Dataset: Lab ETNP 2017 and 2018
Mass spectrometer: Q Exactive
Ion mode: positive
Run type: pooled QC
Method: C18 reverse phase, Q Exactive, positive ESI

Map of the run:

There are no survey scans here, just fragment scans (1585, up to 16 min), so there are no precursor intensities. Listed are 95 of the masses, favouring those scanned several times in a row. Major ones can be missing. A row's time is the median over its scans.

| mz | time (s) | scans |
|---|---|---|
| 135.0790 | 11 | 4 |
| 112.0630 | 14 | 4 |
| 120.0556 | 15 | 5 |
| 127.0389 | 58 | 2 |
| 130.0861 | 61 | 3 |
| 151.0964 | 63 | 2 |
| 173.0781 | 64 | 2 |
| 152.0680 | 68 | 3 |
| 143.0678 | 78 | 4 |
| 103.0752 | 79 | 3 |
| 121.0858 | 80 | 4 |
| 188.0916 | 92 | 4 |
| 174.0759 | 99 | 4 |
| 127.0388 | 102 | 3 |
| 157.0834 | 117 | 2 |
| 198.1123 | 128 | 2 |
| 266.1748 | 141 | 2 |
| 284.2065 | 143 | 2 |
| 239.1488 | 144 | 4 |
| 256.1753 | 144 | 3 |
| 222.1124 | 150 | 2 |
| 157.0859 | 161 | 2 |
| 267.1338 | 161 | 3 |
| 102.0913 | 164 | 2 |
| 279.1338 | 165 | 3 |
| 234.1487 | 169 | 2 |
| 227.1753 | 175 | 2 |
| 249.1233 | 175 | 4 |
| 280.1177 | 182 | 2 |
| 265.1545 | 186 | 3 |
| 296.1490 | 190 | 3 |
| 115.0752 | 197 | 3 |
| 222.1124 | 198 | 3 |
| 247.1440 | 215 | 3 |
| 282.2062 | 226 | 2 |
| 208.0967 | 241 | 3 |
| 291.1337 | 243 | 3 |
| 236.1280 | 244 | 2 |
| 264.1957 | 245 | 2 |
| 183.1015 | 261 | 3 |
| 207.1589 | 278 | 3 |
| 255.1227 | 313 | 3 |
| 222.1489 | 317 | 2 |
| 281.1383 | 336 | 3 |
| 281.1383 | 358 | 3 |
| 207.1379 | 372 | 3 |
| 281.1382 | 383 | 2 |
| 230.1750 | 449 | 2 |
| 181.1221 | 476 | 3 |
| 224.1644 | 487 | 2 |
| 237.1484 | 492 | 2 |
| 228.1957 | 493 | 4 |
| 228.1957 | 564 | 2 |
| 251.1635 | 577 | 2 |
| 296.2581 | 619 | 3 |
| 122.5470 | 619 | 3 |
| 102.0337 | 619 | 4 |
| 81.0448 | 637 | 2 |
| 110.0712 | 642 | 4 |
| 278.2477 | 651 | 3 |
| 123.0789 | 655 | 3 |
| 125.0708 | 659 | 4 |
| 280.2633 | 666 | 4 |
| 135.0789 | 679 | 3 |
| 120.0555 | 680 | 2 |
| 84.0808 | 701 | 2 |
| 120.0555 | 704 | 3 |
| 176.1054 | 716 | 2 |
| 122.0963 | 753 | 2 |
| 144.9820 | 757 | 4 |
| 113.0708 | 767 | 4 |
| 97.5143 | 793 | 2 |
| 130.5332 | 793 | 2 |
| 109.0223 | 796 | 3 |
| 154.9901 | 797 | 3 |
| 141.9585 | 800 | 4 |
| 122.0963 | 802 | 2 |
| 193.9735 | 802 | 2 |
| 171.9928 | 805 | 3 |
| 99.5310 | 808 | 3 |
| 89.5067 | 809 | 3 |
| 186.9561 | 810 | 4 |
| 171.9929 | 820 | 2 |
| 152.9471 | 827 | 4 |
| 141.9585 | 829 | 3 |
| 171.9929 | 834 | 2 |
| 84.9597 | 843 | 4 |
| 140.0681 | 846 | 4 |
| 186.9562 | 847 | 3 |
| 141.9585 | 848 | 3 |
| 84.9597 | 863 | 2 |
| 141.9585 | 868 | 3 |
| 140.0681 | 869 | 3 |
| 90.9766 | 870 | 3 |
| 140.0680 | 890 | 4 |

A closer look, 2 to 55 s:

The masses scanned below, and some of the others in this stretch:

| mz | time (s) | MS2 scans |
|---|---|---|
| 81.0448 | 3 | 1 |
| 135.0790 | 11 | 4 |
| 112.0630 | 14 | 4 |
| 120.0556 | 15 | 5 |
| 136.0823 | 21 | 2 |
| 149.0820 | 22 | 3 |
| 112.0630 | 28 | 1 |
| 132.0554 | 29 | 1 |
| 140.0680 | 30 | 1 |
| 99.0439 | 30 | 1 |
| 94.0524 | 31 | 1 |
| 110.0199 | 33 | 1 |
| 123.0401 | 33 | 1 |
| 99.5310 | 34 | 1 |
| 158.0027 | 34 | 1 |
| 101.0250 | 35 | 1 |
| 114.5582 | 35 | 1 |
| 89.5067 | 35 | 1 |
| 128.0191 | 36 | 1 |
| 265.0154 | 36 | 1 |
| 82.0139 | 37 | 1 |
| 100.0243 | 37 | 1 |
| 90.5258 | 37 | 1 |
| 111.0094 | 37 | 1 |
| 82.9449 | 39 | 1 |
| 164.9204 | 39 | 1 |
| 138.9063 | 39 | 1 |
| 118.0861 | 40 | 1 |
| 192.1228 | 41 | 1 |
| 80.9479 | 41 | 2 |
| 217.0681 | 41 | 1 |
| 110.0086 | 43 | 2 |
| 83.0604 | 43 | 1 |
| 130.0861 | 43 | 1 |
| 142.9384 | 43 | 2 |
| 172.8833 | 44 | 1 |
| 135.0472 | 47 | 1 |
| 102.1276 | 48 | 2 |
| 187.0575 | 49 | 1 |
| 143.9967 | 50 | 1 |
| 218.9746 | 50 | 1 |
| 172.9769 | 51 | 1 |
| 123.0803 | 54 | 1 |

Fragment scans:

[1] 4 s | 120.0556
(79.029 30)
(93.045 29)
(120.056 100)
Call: Composition C6H6N3+; not identified further. Confidence 1.00.
Peak assignments:
- m/z 79.029 C4H3N2+ loss of C2H3N
- m/z 93.045 C5H5N2+ loss of HCN
- m/z 120.056 precursor

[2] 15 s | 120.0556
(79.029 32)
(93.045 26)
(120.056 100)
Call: Composition C6H6N3+; not identified further. Confidence 1.00.
Peak assignments:
- m/z 79.029 C4H3N2+ loss of C2H3N
- m/z 93.045 C5H5N2+ loss of HCN
- m/z 120.056 precursor

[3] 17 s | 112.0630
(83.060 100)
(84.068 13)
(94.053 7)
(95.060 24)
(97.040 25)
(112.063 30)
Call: Mass differences fit CO to 84.068. Small ions: 97.040 C4H5N2O+, 95.060 C5H7N2+, 83.060 C4H7N2+.

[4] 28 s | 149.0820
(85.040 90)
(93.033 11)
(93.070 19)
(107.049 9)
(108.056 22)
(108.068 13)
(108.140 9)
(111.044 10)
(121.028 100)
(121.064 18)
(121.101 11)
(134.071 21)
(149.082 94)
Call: Small ions: 134.071 C7H8N3+, 121.064 C8H9O+, 108.056 C5H6N3+, 107.049 C7H7O+, 93.070 C7H9+, 93.033 C6H5O+.

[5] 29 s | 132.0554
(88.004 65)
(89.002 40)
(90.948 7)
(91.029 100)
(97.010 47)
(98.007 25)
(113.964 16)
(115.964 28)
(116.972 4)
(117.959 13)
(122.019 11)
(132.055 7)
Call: Best ion formula, uncertain: C7H6N3+. The call may need more than this one scan. Some main peaks are unassigned, so the spectrum may be mixed.

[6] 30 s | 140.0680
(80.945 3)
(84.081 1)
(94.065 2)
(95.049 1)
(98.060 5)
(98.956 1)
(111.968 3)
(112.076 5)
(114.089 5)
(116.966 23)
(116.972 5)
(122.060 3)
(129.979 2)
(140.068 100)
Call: Likely inorganic or metal-containing ion. Confidence 0.80.

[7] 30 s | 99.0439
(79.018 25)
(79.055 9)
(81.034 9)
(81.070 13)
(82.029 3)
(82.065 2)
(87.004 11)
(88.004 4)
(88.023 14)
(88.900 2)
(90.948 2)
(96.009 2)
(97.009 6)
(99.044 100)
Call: Ion C5H7O2+, likely [M+H]+ of C5H6O2; structure open.

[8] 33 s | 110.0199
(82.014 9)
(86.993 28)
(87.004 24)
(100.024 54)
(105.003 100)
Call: Likely inorganic or metal-containing ion. A better scan would help confirm this. Confidence 0.90.

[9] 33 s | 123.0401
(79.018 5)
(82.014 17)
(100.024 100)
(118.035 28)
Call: Reads as magnesium adduct ion (MgC4H7N2O+). Confidence 0.90.

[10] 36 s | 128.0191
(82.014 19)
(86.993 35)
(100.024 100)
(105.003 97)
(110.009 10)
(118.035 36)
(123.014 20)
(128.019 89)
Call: Reads as magnesium adduct ion (MgC3H6NO3+). Confidence 0.73.

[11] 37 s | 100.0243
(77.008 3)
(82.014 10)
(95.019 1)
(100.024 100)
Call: Reads as magnesium adduct ion (MgC2H6NO2+). Confidence 0.55.

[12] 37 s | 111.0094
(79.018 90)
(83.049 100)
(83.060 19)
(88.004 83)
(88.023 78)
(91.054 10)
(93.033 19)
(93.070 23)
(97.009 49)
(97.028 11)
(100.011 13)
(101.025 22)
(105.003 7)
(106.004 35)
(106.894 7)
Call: Small ions: 79.018 C5H3O+.

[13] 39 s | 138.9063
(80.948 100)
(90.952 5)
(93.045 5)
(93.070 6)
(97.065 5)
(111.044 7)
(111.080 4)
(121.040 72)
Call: No annotation.

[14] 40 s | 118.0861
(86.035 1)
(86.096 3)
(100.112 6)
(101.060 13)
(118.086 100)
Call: Composition C5H12NO2+; not identified further. Confidence 1.00.
Peak assignments:
- m/z 101.060 C5H9O2+ loss of NH3
- m/z 118.086 precursor

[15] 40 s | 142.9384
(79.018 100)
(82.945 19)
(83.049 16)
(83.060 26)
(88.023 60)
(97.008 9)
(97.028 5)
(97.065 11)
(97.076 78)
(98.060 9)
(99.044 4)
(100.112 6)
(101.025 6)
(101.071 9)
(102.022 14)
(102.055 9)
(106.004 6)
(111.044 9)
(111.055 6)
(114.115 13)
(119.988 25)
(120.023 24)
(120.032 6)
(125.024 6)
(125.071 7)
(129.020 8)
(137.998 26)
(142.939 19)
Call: No annotation.

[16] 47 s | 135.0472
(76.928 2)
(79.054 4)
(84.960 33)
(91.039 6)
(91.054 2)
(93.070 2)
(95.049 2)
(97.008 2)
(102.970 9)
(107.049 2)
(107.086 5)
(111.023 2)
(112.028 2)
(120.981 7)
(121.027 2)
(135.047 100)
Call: Best ion formula, uncertain: C5H11O2S+. Possibly formed in the source.

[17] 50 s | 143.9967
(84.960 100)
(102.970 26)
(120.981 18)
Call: Reads as calcium adduct ion (CaC4H5N2Na+). Confidence 0.80.

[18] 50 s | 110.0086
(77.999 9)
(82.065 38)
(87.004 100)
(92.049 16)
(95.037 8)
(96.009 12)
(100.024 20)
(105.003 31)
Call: Reads as magnesium adduct ion (MgC3H4NO2+). Confidence 0.74.

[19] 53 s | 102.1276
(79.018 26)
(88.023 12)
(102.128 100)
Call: Best ion formula, uncertain: C6H16N+.

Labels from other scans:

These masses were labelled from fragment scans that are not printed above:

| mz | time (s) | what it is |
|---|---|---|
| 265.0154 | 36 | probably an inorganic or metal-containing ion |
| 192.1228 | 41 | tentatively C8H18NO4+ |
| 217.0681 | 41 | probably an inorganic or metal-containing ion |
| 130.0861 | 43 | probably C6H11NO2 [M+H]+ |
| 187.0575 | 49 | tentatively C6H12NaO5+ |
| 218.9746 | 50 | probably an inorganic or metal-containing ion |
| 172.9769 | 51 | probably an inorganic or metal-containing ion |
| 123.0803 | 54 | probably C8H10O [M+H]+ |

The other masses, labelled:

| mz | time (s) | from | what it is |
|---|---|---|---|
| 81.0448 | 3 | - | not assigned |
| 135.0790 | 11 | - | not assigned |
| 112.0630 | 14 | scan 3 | not assigned |
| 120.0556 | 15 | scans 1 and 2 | C6H6N3+ |
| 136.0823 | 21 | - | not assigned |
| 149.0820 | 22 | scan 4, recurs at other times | not assigned (perhaps background, or a peak's tail) |
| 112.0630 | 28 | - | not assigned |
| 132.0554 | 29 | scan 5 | tentatively C7H6N3+ (the spectrum may be mixed) |
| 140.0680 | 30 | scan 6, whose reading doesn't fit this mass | not assigned |
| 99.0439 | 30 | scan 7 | probably C5H6O2 [M+H]+ |
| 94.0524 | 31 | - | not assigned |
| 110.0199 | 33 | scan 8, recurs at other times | probably an inorganic or metal-containing ion (perhaps background, or a peak's tail) |
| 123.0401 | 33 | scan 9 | probably a magnesium adduct ion |
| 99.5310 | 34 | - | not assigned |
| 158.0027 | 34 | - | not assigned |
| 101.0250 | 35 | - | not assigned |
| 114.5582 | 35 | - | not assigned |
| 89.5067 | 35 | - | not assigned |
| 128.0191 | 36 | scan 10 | probably a magnesium adduct ion |
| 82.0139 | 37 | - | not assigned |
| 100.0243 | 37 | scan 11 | probably a magnesium adduct ion |
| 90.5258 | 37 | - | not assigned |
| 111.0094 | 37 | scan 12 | not assigned |
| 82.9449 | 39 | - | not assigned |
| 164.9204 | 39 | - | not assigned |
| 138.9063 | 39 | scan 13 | not assigned |
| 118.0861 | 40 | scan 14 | C5H12NO2+ |
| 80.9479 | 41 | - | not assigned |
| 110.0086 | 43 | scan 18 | probably a magnesium adduct ion |
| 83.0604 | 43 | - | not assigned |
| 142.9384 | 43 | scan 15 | not assigned |
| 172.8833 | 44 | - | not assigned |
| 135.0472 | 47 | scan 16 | tentatively C5H11O2S+ |
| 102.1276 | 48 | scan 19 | tentatively C6H16N+ |
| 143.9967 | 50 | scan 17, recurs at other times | probably a calcium adduct ion (perhaps background, or a peak's tail) |